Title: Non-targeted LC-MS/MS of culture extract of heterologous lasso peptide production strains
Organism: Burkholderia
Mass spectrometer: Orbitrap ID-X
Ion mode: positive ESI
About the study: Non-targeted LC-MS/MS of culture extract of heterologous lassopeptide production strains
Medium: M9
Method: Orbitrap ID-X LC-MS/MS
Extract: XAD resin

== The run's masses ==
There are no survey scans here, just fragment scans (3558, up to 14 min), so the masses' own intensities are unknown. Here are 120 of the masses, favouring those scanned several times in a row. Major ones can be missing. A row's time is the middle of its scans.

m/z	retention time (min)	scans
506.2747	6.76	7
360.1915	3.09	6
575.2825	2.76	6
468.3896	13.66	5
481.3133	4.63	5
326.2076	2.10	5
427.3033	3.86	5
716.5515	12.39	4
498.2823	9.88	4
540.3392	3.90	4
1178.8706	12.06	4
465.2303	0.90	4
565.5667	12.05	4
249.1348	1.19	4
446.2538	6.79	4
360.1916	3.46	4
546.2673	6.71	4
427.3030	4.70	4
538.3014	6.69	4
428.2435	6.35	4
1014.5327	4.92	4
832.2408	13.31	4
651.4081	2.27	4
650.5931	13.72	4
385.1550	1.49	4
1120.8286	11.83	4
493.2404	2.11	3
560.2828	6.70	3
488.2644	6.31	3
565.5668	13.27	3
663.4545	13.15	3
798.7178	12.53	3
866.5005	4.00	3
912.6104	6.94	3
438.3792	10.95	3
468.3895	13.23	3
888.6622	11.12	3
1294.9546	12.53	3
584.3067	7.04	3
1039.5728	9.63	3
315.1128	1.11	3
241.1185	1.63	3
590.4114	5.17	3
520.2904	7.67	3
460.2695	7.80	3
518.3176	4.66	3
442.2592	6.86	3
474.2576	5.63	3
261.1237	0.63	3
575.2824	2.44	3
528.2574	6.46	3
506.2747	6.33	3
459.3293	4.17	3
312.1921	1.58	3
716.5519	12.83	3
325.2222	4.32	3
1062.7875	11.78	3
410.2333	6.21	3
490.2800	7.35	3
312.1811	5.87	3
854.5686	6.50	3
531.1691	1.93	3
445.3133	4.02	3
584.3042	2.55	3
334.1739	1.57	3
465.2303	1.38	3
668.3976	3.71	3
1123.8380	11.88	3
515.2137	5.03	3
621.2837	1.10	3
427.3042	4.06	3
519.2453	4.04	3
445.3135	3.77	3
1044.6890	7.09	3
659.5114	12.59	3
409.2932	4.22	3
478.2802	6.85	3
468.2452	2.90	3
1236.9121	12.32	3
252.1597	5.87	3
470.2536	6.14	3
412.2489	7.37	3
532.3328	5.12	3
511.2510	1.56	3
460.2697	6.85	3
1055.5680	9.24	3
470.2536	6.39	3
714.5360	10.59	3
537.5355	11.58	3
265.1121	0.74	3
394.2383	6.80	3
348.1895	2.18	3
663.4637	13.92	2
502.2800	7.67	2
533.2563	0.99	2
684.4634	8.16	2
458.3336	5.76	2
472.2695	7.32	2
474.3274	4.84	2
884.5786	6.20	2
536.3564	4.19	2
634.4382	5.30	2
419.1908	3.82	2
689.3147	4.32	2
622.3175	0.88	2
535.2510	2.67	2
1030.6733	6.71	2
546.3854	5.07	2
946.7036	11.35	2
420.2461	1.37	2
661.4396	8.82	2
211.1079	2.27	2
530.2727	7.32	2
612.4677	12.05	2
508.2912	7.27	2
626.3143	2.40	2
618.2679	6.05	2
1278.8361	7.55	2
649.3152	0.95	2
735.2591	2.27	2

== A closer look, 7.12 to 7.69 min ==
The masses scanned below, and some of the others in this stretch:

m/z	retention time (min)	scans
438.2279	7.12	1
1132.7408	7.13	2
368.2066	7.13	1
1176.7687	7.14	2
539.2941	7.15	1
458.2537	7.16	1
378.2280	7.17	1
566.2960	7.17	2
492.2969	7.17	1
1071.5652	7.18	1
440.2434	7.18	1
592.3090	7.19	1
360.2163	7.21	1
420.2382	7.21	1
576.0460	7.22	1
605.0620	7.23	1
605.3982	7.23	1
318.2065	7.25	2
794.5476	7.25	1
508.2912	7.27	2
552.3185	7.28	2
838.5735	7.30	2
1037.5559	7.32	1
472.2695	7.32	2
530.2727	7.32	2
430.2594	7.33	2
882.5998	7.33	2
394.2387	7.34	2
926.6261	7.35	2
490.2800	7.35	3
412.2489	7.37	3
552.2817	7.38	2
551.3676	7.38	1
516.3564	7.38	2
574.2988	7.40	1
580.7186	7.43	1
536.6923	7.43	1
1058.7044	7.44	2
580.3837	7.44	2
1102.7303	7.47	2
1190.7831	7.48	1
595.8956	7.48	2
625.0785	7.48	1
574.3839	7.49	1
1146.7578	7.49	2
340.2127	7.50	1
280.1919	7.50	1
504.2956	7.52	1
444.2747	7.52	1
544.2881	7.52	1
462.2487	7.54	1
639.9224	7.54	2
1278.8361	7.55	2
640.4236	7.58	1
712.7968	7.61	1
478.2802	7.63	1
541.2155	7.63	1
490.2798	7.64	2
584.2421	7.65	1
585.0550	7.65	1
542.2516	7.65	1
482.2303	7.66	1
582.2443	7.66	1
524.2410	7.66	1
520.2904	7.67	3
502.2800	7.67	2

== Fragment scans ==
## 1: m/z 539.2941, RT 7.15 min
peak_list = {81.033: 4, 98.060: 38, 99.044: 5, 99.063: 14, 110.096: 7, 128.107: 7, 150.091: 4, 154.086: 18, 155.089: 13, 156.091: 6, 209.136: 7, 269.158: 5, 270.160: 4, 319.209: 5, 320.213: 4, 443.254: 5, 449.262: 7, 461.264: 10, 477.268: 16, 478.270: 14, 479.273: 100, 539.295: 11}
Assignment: By mass alone: 154.086 C8H12NO2+, 128.107 C7H14NO+, 110.096 C7H12N+, 99.044 C5H7O2+, 98.060 C5H8NO+.

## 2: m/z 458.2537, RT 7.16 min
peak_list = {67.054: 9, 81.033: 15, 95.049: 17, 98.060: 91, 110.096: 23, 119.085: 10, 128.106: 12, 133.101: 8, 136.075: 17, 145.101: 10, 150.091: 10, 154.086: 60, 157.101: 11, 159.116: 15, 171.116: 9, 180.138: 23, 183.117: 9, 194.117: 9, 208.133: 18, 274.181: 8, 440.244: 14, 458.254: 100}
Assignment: Composition C26H36NO6+; not identified further. May be an in-source fragment.
Peaks: 67.054 C5H7+ | 81.033 C5H5O+ | 95.049 C6H7O+ | 98.060 C5H8NO+ | 110.096 C7H12N+ | 119.085 C9H11+ | 128.106 C7H14NO+ | 136.075 C8H10NO+ | 145.101 C11H13+ | 150.091 C9H12NO+ | 154.086 C8H12NO2+ | 157.101 C12H13+ | 159.116 C12H15+ | 171.116 C13H15+ | 180.138 C11H18NO+ | 183.117 C14H15+ | 194.117 C11H16NO2+ | 208.133 C12H18NO2+ | 274.181 C17H24NO2+ (loss of C9H12O4) | 440.244 C26H34NO5+ (loss of H2O) | 458.254 precursor

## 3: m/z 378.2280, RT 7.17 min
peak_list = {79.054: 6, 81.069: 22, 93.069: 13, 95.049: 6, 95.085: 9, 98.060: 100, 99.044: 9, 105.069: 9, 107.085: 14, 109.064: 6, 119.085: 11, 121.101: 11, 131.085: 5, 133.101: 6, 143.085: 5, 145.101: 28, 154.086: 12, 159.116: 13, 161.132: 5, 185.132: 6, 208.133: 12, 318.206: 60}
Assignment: Composition C21H32NO5+; not identified further.
Peaks: 79.054 C6H7+ | 81.069 C6H9+ | 93.069 C7H9+ | 95.049 C6H7O+ | 95.085 C7H11+ | 98.060 C5H8NO+ | 99.044 C5H7O2+ | 105.069 C8H9+ | 107.085 C8H11+ | 109.064 C7H9O+ | 119.085 C9H11+ | 121.101 C9H13+ | 131.085 C10H11+ | 143.085 C11H11+ | 145.101 C11H13+ | 154.086 C8H12NO2+ | 159.116 C12H15+ | 161.132 C12H17+ | 185.132 C14H17+ (loss of C7H15NO5) | 208.133 C12H18NO2+ (loss of C9H14O3) | 318.206 C19H28NO3+ (loss of C2H4O2)

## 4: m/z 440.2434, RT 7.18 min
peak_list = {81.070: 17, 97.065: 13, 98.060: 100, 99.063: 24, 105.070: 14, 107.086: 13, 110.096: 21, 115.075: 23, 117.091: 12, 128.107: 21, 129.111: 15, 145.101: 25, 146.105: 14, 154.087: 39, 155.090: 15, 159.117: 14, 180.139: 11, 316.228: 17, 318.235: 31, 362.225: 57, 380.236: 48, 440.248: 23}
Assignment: Ion formula probably C26H34NO5+. Another ion of the same compound would help confirm this.
Peaks: 81.070 C6H9+ | 97.065 C6H9O+ | 98.060 C5H8NO+ | 105.070 C8H9+ | 107.086 C8H11+ | 110.096 C7H12N+ | 115.075 C6H11O2+ | 117.091 C6H13O2+ | 128.107 C7H14NO+ | 145.101 C11H13+ | 154.087 C8H12NO2+ | 159.117 C12H15+ | 180.139 C11H18NO+ | 362.225 C25H30O2+•

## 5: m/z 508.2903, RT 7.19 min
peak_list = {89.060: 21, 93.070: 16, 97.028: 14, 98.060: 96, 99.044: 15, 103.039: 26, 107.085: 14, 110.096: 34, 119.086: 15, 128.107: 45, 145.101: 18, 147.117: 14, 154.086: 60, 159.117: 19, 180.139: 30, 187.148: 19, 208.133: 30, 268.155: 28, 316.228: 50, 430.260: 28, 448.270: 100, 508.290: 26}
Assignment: [M+H]+ of C27H41NO8; probably CC(=O)OC(C)C=CC(=O)NC1CC(C)C(CC=C(C)C=CC2OC(C)(O)CC3(CO3)C2O)OC1C or a near isomer.
Peaks: 93.070 C7H9+ | 97.028 C5H5O2+ | 98.060 C5H8NO+ | 99.044 C5H7O2+ | 103.039 C4H7O3+ | 107.085 C8H11+ | 110.096 C7H12N+ | 119.086 C9H11+ | 128.107 C7H14NO+ | 145.101 C11H13+ | 147.117 C11H15+ | 154.086 C8H12NO2+ | 159.117 C12H15+ | 180.139 C11H18NO+ | 187.148 C14H19+ | 208.133 C12H18NO2+ | 268.155 C14H22NO4+ | 448.270 C25H38NO6+ (loss of C2H4O2) | 508.290 precursor

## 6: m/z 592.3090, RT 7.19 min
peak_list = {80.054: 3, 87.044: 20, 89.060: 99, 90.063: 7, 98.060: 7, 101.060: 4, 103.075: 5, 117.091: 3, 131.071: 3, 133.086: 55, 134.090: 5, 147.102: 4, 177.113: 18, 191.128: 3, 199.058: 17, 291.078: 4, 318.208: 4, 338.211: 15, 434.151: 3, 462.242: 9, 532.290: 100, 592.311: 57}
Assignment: By mass alone: 98.060 C5H8NO+, 89.060 C4H9O2+, 87.044 C4H7O2+. Often a marker: 89.060 (polyethylene glycol unit); isomers are possible.

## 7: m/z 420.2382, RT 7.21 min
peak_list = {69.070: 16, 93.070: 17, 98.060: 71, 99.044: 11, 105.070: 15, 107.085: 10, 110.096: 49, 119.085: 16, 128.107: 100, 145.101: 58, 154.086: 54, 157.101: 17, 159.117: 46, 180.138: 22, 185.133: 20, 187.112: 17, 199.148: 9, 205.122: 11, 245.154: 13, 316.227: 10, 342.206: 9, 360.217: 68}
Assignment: Composition C23H34NO6+; not identified further.
Peaks: 69.070 C5H9+ | 93.070 C7H9+ | 98.060 C5H8NO+ | 99.044 C5H7O2+ | 105.070 C8H9+ | 107.085 C8H11+ | 110.096 C7H12N+ | 119.085 C9H11+ | 128.107 C7H14NO+ | 145.101 C11H13+ | 154.086 C8H12NO2+ | 157.101 C12H13+ | 159.117 C12H15+ | 180.138 C11H18NO+ | 185.133 C14H17+ | 187.112 C13H15O+ | 199.148 C15H19+ | 205.122 C13H17O2+ | 245.154 C16H21O2+ (loss of C7H13NO4) | 316.227 C20H30NO2+ (loss of C3H4O4) | 342.206 C21H28NO3+ (loss of C2H6O3) | 360.217 C21H30NO4+ (loss of C2H4O2)

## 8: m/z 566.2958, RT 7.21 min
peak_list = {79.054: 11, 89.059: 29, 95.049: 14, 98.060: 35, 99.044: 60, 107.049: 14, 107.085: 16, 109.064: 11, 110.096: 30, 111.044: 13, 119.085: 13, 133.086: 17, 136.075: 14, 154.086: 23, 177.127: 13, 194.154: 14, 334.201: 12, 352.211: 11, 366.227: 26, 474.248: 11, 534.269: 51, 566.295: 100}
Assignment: Likely formula C29H43NO10 ([M+H]+, ion C29H44NO10+).
Peaks: 79.054 C6H7+ | 89.059 C4H9O2+ | 95.049 C6H7O+ | 98.060 C5H8NO+ | 99.044 C5H7O2+ | 107.049 C7H7O+ | 107.085 C8H11+ | 109.064 C7H9O+ | 110.096 C7H12N+ | 111.044 C6H7O2+ | 119.085 C9H11+ | 136.075 C8H10NO+ | 154.086 C8H12NO2+ | 177.127 C12H17O+ | 194.154 C12H20NO+ | 334.201 C19H28NO4+ | 352.211 C19H30NO5+ | 366.227 C20H32NO5+ | 474.248 C26H36NO7+ (loss of C3H8O3) | 534.269 C28H40NO9+ (loss of CH4O) | 566.295 precursor

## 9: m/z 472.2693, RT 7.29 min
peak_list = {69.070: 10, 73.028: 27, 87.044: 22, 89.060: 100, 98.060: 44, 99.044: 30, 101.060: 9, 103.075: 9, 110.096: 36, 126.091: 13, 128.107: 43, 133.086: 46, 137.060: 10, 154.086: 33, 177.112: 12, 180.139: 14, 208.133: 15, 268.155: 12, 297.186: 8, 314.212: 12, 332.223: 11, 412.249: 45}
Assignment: Elutes with scan 5, and together they fit one molecule, C27H41NO8, as [M+H]+ there and [M+H-2H2O]+ here. The ion is then C27H38NO6+.
Peaks: 69.070 C5H9+ | 73.028 C3H5O2+ | 87.044 C4H7O2+ | 98.060 C5H8NO+ | 99.044 C5H7O2+ | 101.060 C5H9O2+ | 103.075 C5H11O2+ | 110.096 C7H12N+ | 126.091 C7H12NO+ | 128.107 C7H14NO+ | 137.060 C8H9O2+ | 154.086 C8H12NO2+ | 180.139 C11H18NO+ | 208.133 C12H18NO2+ | 268.155 C14H22NO4+ | 332.223 C20H30NO3+ (loss of C7H8O3)
Possible structures (probability): CC(=O)OC(C)C=CC(=O)NC1CC(C)C(CC=C(C)C=CC2OC(C)(O)CC3(CO3)C2O)OC1C as [M+H-2H2O]+ 9% | C=C1CC2(CO2)C(O)C(C=CC(C)=CCC2OC(C)C(NC(=O)C=CC(C)OC(C)=O)CC2C)O1 as [M+H-H2O]+ 8% | not listed 83%

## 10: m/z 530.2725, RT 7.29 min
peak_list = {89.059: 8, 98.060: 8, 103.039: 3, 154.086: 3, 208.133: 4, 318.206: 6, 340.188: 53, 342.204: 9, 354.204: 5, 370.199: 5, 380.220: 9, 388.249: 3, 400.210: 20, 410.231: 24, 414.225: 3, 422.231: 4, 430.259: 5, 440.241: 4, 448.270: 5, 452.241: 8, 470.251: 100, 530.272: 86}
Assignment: Appears at about the same time as scan 5, and the two masses fit one molecule, C27H41NO8, as [M+H]+ there and [M+Na]+ here. [M+Na]+ of C27H41NO8; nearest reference OC1(C)CC2(CO2)C(O)C(C=CC(C)=CCC2OC(C)C(NC(=O)C=CC(C)OC(C)=O)CC2C)O1, or a close isomer.
Peaks: 98.060 C5H8NO+ | 154.086 C8H12NO2+ | 208.133 C12H18NO2+ | 318.206 C19H28NO3+ | 340.188 C19H27NNaO3+ (loss of C8H14O5) | 342.204 C19H29NNaO3+ (loss of C8H12O5) | 354.204 C20H29NNaO3+ (loss of C7H12O5) | 370.199 C20H29NNaO4+ (loss of C7H12O4) | 380.220 C22H31NNaO3+ (loss of C5H10O5) | 400.210 C21H31NNaO5+ (loss of C6H10O3) | 410.231 C23H33NNaO4+ (loss of C4H8O4) | 430.259 C25H36NO5+ (loss of C2H5NaO3) | 452.241 C25H35NNaO5+ (loss of C2H6O3) | 470.251 C25H37NNaO6+ (loss of C2H4O2) | 530.272 precursor

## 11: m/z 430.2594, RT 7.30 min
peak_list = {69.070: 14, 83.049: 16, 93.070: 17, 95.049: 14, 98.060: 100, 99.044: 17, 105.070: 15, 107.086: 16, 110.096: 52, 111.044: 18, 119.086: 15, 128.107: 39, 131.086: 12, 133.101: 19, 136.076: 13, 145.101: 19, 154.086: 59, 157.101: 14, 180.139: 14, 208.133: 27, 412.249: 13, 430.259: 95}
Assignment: Composition C25H36NO5+; not identified further.
Peaks: 69.070 C5H9+ | 83.049 C5H7O+ | 93.070 C7H9+ | 95.049 C6H7O+ | 98.060 C5H8NO+ | 99.044 C5H7O2+ | 105.070 C8H9+ | 107.086 C8H11+ | 110.096 C7H12N+ | 111.044 C6H7O2+ | 119.086 C9H11+ | 128.107 C7H14NO+ | 131.086 C10H11+ | 136.076 C8H10NO+ | 145.101 C11H13+ | 154.086 C8H12NO2+ | 157.101 C12H13+ | 180.139 C11H18NO+ | 208.133 C12H18NO2+ | 412.249 C25H34NO4+ (loss of H2O) | 430.259 precursor

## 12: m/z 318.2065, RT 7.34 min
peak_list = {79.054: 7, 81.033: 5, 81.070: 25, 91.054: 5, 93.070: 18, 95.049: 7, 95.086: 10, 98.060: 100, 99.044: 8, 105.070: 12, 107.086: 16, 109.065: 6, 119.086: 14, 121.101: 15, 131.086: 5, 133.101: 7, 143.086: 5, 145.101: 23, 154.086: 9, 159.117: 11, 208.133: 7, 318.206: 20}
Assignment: Composition C19H28NO3+; not identified further.
Peaks: 79.054 C6H7+ | 81.033 C5H5O+ | 81.070 C6H9+ | 91.054 C7H7+ | 93.070 C7H9+ | 95.049 C6H7O+ | 95.086 C7H11+ | 98.060 C5H8NO+ | 99.044 C5H7O2+ | 105.070 C8H9+ | 107.086 C8H11+ | 109.065 C7H9O+ | 119.086 C9H11+ (loss of C10H17NO3) | 121.101 C9H13+ (loss of C10H15NO3) | 131.086 C10H11+ (loss of C9H17NO3) | 143.086 C11H11+ (loss of C8H17NO3) | 145.101 C11H13+ (loss of C8H15NO3) | 154.086 C8H12NO2+ (loss of C11H16O) | 159.117 C12H15+ (loss of C7H13NO3) | 208.133 C12H18NO2+ (loss of C7H10O) | 318.206 precursor

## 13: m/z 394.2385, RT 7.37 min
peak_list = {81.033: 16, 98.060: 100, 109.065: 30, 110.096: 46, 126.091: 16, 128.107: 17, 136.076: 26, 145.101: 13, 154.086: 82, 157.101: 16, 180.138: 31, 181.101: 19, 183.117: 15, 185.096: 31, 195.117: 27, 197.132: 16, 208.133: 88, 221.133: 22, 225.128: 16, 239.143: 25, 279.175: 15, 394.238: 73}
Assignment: Composition C25H32NO3+; not identified further. Another ion of the same compound would help confirm this.
Peaks: 81.033 C5H5O+ | 98.060 C5H8NO+ | 109.065 C7H9O+ | 110.096 C7H12N+ | 126.091 C7H12NO+ | 128.107 C7H14NO+ | 136.076 C8H10NO+ | 145.101 C11H13+ | 154.086 C8H12NO2+ | 157.101 C12H13+ | 180.138 C11H18NO+ | 181.101 C14H13+ | 183.117 C14H15+ | 185.096 C13H13O+ | 195.117 C15H15+ (loss of C10H17NO3) | 197.132 C15H17+ (loss of C10H15NO3) | 208.133 C12H18NO2+ (loss of C13H14O) | 221.133 C17H17+ (loss of C8H15NO3) | 225.128 C16H17O+ (loss of C9H15NO2) | 239.143 C17H19O+ (loss of C8H13NO2) | 279.175 C20H23O+ (loss of C5H9NO2) | 394.238 precursor

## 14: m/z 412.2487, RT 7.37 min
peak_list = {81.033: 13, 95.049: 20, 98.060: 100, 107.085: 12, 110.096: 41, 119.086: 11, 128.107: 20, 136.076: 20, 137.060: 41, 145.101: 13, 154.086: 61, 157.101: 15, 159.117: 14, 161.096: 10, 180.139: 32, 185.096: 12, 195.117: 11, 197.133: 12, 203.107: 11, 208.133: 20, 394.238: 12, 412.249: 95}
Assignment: Composition C25H34NO4+; not identified further. May be an in-source fragment.
Peaks: 81.033 C5H5O+ | 95.049 C6H7O+ | 98.060 C5H8NO+ | 107.085 C8H11+ | 110.096 C7H12N+ | 119.086 C9H11+ | 128.107 C7H14NO+ | 136.076 C8H10NO+ | 137.060 C8H9O2+ | 145.101 C11H13+ | 154.086 C8H12NO2+ | 157.101 C12H13+ | 159.117 C12H15+ | 161.096 C11H13O+ | 180.139 C11H18NO+ | 185.096 C13H13O+ | 195.117 C15H15+ | 197.133 C15H17+ | 203.107 C13H15O2+ | 208.133 C12H18NO2+ | 394.238 C25H32NO3+ (loss of H2O) | 412.249 precursor

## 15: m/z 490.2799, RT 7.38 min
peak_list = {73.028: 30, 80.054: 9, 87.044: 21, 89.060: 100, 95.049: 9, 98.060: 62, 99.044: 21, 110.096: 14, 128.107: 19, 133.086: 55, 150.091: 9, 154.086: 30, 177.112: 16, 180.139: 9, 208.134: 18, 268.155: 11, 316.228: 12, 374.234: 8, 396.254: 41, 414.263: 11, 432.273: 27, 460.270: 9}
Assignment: Ion formula probably C27H40NO7+.
Peaks: 73.028 C3H5O2+ | 87.044 C4H7O2+ | 95.049 C6H7O+ | 98.060 C5H8NO+ | 99.044 C5H7O2+ | 110.096 C7H12N+ | 128.107 C7H14NO+ | 150.091 C9H12NO+ | 154.086 C8H12NO2+ | 180.139 C11H18NO+ | 208.134 C12H18NO2+ | 268.155 C14H22NO4+ | 316.228 C20H30NO2+ (loss of C7H10O5) | 396.254 C25H34NO3+ (loss of C2H6O4) | 414.263 C25H36NO4+ (loss of C2H4O3) | 432.273 C25H38NO5+ (loss of C2H2O2) | 460.270 C26H38NO6+ (loss of CH2O)
Possible structures for C27H41NO8 [M+H-H2O]+ (probability): CC(=O)OC(C)C=CC(=O)NC1CC(C)C(CC=C(C)C=CC2OC(C)(O)CC3(CO3)C2O)OC1C 15% | not listed 85%

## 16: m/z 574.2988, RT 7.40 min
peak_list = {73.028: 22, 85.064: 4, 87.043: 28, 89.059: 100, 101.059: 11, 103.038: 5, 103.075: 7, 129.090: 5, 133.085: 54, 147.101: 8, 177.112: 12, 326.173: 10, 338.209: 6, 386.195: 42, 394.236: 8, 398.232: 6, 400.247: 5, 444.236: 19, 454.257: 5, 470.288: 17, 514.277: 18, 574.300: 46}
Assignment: Likely formula C29H45NO9 ([M+Na]+, ion C29H45NNaO9+). Another ion of the same compound would help confirm this.
Peaks: 73.028 C3H5O2+ | 85.064 C5H9O+ | 87.043 C4H7O2+ | 89.059 C4H9O2+ | 101.059 C5H9O2+ | 103.038 C4H7O3+ | 103.075 C5H11O2+ | 129.090 C7H13O2+ | 147.101 C7H15O3+ | 177.112 C8H17O4+ | 326.173 C18H25NNaO3+ | 338.209 C20H29NNaO2+ | 386.195 C20H29NNaO5+ (loss of C9H16O4) | 394.236 C23H33NNaO3+ (loss of C6H12O6) | 398.232 C24H32NO4+ | 454.257 C27H36NO5+ | 514.277 C27H41NNaO7+ (loss of C2H4O2) | 574.300 precursor

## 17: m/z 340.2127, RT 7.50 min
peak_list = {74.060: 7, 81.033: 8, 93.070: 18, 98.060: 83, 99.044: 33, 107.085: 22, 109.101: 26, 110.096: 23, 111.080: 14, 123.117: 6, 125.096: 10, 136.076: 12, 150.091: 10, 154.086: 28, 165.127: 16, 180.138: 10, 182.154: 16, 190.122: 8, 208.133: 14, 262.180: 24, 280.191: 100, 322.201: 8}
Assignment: Likely formula C18H29NO5 ([M+H]+, ion C18H30NO5+).
Peaks: 74.060 C3H8NO+ | 81.033 C5H5O+ | 93.070 C7H9+ | 98.060 C5H8NO+ | 99.044 C5H7O2+ | 107.085 C8H11+ | 109.101 C8H13+ | 110.096 C7H12N+ | 111.080 C7H11O+ | 123.117 C9H15+ | 125.096 C8H13O+ | 136.076 C8H10NO+ | 150.091 C9H12NO+ (loss of C9H18O4) | 154.086 C8H12NO2+ (loss of C10H18O3) | 165.127 C11H17O+ (loss of C7H13NO4) | 180.138 C11H18NO+ (loss of C7H12O4) | 182.154 C11H20NO+ (loss of C7H10O4) | 190.122 C12H16NO+ (loss of C6H14O4) | 208.133 C12H18NO2+ (loss of C6H12O3) | 262.180 C16H24NO2+ (loss of C2H6O3) | 280.191 C16H26NO3+ (loss of C2H4O2) | 322.201 C18H28NO4+ (loss of H2O)

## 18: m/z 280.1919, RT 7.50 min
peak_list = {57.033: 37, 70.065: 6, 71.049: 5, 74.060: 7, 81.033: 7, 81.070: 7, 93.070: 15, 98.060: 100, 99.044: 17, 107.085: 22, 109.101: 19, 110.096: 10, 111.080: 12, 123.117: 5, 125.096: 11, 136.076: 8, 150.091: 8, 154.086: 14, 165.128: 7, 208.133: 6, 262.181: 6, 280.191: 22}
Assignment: Composition C16H26NO3+; not identified further.
Peaks: 57.033 C3H5O+ | 70.065 C4H8N+ | 71.049 C4H7O+ | 74.060 C3H8NO+ | 81.033 C5H5O+ (loss of C11H21NO2) | 81.070 C6H9+ (loss of C10H17NO3) | 93.070 C7H9+ (loss of C9H17NO3) | 98.060 C5H8NO+ (loss of C11H18O2) | 99.044 C5H7O2+ (loss of C11H19NO) | 107.085 C8H11+ (loss of C8H15NO3) | 109.101 C8H13+ (loss of C8H13NO3) | 110.096 C7H12N+ (loss of C9H14O3) | 111.080 C7H11O+ (loss of C9H15NO2) | 123.117 C9H15+ (loss of C7H11NO3) | 125.096 C8H13O+ (loss of C8H13NO2) | 136.076 C8H10NO+ (loss of C8H16O2) | 150.091 C9H12NO+ (loss of C7H14O2) | 154.086 C8H12NO2+ (loss of C8H14O) | 165.128 C11H17O+ (loss of C5H9NO2) | 208.133 C12H18NO2+ (loss of C4H8O) | 262.181 C16H24NO2+ (loss of H2O) | 280.191 precursor

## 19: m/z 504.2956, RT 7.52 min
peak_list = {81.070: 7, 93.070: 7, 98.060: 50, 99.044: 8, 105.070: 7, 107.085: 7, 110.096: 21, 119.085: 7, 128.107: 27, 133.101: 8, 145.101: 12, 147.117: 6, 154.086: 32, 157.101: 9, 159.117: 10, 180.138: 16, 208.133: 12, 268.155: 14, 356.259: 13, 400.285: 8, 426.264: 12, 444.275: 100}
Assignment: Likely formula C28H41NO7 ([M+H]+, ion C28H42NO7+).
Peaks: 81.070 C6H9+ | 93.070 C7H9+ | 98.060 C5H8NO+ | 99.044 C5H7O2+ | 105.070 C8H9+ | 107.085 C8H11+ | 110.096 C7H12N+ | 119.085 C9H11+ | 128.107 C7H14NO+ | 145.101 C11H13+ | 147.117 C11H15+ | 154.086 C8H12NO2+ | 157.101 C12H13+ | 159.117 C12H15+ | 180.138 C11H18NO+ | 208.133 C12H18NO2+ | 268.155 C14H22NO4+ | 356.259 C23H34NO2+ (loss of C5H8O5) | 400.285 C25H38NO3+ (loss of C3H4O4) | 426.264 C26H36NO4+ (loss of C2H6O3) | 444.275 C26H38NO5+ (loss of C2H4O2)
Possible structures (probability): CC(=O)OC(C)C=CC(=O)NC1CC(C)C(CC=C(C)C=CC2OC3(CC3)CC3(CO3)C2O)OC1C as [M+H]+ 18% | Spliceostatin B, C=C1CC(C=CC(C)=CCC2OC(C)C(NC(=O)C=CC(C)OC(C)=O)CC2C)OC(CC(=O)O)C1 as [M+H]+ 9% | COC1(C)CC2(CO2)C(O)C(C=CC(C)=CCC2OC(C)C(NC(=O)C=CC(C)OC(C)=O)CC2C)O1 as [M+H-H2O]+ 3% | not listed 70%

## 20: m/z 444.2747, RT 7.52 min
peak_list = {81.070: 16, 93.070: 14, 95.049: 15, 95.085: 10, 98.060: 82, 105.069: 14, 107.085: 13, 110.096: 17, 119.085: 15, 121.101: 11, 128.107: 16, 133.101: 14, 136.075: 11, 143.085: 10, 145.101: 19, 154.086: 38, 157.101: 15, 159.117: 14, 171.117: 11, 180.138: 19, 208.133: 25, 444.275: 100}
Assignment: Composition C26H38NO5+; not identified further.
Peaks: 81.070 C6H9+ | 93.070 C7H9+ | 95.049 C6H7O+ | 95.085 C7H11+ | 98.060 C5H8NO+ | 105.069 C8H9+ | 107.085 C8H11+ | 110.096 C7H12N+ | 119.085 C9H11+ | 121.101 C9H13+ | 128.107 C7H14NO+ | 136.075 C8H10NO+ | 143.085 C11H11+ | 145.101 C11H13+ | 154.086 C8H12NO2+ | 157.101 C12H13+ | 159.117 C12H15+ | 171.117 C13H15+ | 180.138 C11H18NO+ | 208.133 C12H18NO2+ | 444.275 precursor

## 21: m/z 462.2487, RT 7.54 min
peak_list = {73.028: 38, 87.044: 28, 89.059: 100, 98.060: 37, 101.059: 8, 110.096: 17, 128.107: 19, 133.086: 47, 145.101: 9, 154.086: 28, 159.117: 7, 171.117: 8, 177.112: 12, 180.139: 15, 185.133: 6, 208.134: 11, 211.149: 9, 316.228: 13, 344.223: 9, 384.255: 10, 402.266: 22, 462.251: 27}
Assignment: Composition C25H36NO7+; not identified further. A better scan would help confirm this.
Peaks: 73.028 C3H5O2+ | 87.044 C4H7O2+ | 98.060 C5H8NO+ | 101.059 C5H9O2+ | 110.096 C7H12N+ | 128.107 C7H14NO+ | 145.101 C11H13+ | 154.086 C8H12NO2+ | 159.117 C12H15+ | 171.117 C13H15+ | 180.139 C11H18NO+ | 185.133 C14H17+ | 208.134 C12H18NO2+ | 211.149 C16H19+ | 462.251 precursor

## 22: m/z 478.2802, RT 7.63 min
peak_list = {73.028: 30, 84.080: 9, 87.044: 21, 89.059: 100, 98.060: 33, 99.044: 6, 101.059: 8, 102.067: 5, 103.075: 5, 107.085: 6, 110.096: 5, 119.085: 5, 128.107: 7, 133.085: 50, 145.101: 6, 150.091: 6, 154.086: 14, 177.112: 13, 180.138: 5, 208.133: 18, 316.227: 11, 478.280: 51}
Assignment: Ion formula probably C26H40NO7+.
Peaks: 73.028 C3H5O2+ | 84.080 C5H10N+ | 87.044 C4H7O2+ | 98.060 C5H8NO+ | 99.044 C5H7O2+ | 101.059 C5H9O2+ | 103.075 C5H11O2+ | 107.085 C8H11+ | 110.096 C7H12N+ | 119.085 C9H11+ | 128.107 C7H14NO+ | 145.101 C11H13+ | 150.091 C9H12NO+ | 154.086 C8H12NO2+ | 180.138 C11H18NO+ | 208.133 C12H18NO2+ | 316.227 C20H30NO2+ (loss of C6H10O5) | 478.280 precursor

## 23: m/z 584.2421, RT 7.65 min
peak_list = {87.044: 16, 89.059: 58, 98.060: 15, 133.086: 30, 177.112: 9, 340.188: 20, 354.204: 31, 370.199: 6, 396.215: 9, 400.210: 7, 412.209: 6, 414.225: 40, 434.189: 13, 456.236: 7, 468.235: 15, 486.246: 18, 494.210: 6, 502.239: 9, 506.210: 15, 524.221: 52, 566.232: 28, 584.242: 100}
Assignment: Neutral losses: H2O to 566.232, C2H4O2 to 524.221. By mass alone: 98.060 C5H8NO+, 89.059 C4H9O2+, 87.044 C4H7O2+. Often a marker: 89.059 (polyethylene glycol unit); isomers are possible.

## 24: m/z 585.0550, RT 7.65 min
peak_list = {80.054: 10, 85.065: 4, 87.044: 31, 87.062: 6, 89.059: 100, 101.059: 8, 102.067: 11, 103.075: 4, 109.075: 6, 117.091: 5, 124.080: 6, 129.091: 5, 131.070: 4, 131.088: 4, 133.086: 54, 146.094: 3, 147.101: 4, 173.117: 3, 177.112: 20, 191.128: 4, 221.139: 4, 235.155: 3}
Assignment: Formula only (level 4): ion C23H21O16S+; adduct uncertain.
Peaks: 87.044 C4H7O2+ | 89.059 C4H9O2+ | 101.059 C5H9O2+ | 129.091 C7H13O2+

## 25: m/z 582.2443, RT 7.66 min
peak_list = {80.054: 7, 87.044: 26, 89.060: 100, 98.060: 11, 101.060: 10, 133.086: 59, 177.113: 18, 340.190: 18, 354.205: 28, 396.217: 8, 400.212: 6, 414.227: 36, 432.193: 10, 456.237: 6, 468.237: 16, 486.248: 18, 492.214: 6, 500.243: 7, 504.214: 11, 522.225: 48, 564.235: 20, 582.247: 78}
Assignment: By mass alone: 101.060 C5H9O2+, 98.060 C5H8NO+, 89.060 C4H9O2+, 87.044 C4H7O2+. Often a marker: 89.060 (polyethylene glycol unit); isomers are possible. Formula candidates: C30H36N3O9+, score 0.11.

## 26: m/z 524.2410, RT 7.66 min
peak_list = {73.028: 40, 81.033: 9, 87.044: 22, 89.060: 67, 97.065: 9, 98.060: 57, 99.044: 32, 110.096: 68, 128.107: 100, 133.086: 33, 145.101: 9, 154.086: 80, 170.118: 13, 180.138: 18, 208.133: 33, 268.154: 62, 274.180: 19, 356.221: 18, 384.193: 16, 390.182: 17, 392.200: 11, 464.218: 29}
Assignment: Composition C27H39ClNO7+; not identified further.
Peaks: 73.028 C3H5O2+ | 81.033 C5H5O+ | 87.044 C4H7O2+ | 97.065 C6H9O+ | 98.060 C5H8NO+ | 99.044 C5H7O2+ | 110.096 C7H12N+ | 128.107 C7H14NO+ | 145.101 C11H13+ | 154.086 C8H12NO2+ | 170.118 C9H16NO2+ | 180.138 C11H18NO+ | 208.133 C12H18NO2+ | 268.154 C14H22NO4+ | 274.180 C17H24NO2+ | 356.221 C22H30NO3+ (loss of C5H9ClO4) | 384.193 C20H31ClNO4+ (loss of C7H8O3) | 390.182 C22H29ClNO3+ (loss of C5H10O4)

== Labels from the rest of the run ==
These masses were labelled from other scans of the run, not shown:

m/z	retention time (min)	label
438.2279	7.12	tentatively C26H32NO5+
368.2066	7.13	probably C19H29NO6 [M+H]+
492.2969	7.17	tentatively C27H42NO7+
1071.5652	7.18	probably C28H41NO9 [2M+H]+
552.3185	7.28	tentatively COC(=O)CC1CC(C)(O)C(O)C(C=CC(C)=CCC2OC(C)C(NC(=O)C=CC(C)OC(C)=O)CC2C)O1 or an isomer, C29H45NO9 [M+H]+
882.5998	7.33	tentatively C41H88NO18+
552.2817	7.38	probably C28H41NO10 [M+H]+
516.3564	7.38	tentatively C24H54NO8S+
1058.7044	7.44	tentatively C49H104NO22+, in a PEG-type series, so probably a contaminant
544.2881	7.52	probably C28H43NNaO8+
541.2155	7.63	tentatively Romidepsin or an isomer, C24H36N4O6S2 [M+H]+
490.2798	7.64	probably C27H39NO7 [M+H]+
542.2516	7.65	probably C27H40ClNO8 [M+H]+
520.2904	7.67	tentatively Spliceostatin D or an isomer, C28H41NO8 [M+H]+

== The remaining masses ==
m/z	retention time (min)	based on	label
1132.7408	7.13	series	likely a PEG-type polymer or detergent, in a series 44.026 Da apart in neutral mass
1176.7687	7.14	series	likely a PEG-type polymer or detergent, in a series 44.026 Da apart in neutral mass
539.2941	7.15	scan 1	unassigned
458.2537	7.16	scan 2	C26H36NO6+
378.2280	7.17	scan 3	C21H32NO5+
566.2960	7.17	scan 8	probably C29H43NO10 [M+H]+
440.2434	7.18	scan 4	tentatively C26H34NO5+
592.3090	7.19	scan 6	unassigned
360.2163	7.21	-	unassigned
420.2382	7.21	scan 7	C23H34NO6+
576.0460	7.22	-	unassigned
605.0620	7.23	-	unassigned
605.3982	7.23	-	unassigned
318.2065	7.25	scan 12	C19H28NO3+
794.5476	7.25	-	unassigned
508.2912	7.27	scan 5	likely CC(=O)OC(C)C=CC(=O)NC1CC(C)C(CC=C(C)C=CC2OC(C)(O)CC3(CO3)C2O)OC1C or an isomer, C27H41NO8 [M+H]+
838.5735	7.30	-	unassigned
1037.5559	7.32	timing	probably [2M+Na]+ of the molecule that gives 508.2912 (C27H41NO8)
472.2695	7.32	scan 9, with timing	probably [M+H-2H2O]+ of the molecule that gives 508.2912 (C27H41NO8)
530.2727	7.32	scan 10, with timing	probably [M+Na]+ of the molecule that gives 508.2912 (C27H41NO8)
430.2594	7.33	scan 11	C25H36NO5+
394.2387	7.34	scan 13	probably C25H32NO3+
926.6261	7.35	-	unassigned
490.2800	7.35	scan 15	tentatively C27H40NO7+
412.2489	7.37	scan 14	C25H34NO4+
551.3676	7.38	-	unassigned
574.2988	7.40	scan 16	probably C29H45NO9 [M+Na]+
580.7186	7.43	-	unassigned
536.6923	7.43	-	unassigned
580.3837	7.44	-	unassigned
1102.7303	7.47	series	likely a PEG-type polymer or detergent, in a series 44.026 Da apart in neutral mass
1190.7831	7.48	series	likely a PEG-type polymer or detergent, in a series 44.026 Da apart in neutral mass
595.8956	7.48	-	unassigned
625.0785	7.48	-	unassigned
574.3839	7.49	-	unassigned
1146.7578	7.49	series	likely a PEG-type polymer or detergent, in a series 44.026 Da apart in neutral mass
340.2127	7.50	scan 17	probably C18H29NO5 [M+H]+
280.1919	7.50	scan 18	C16H26NO3+
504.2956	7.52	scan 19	probably C28H41NO7 [M+H]+
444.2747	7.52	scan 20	C26H38NO5+
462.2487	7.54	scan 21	probably C25H36NO7+
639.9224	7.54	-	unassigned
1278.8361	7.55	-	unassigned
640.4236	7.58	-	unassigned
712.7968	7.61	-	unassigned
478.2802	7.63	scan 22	tentatively C26H40NO7+
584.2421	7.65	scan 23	unassigned
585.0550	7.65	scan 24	C23H21O16S+
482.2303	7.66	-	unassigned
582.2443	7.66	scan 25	unassigned
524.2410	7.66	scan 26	C27H39ClNO7+
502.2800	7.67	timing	probably [M+H-H2O]+ of the molecule that gives 520.2904 (tentatively Spliceostatin D or an isomer)

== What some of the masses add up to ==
- At 7.27 min, 4 masses probably come from one molecule, likely CC(=O)OC(C)C=CC(=O)NC1CC(C)C(CC=C(C)C=CC2OC(C)(O)CC3(CO3)C2O)OC1C or an isomer (C27H41NO8): 508.2912 [M+H]+, 530.2727 [M+Na]+, 472.2695 [M+H-2H2O]+ and 1037.5559 [2M+Na]+.
- At 7.67 min, 2 masses probably come from one molecule, tentatively Spliceostatin D or an isomer (C28H41NO8): 520.2904 [M+H]+ and 502.2800 [M+H-H2O]+.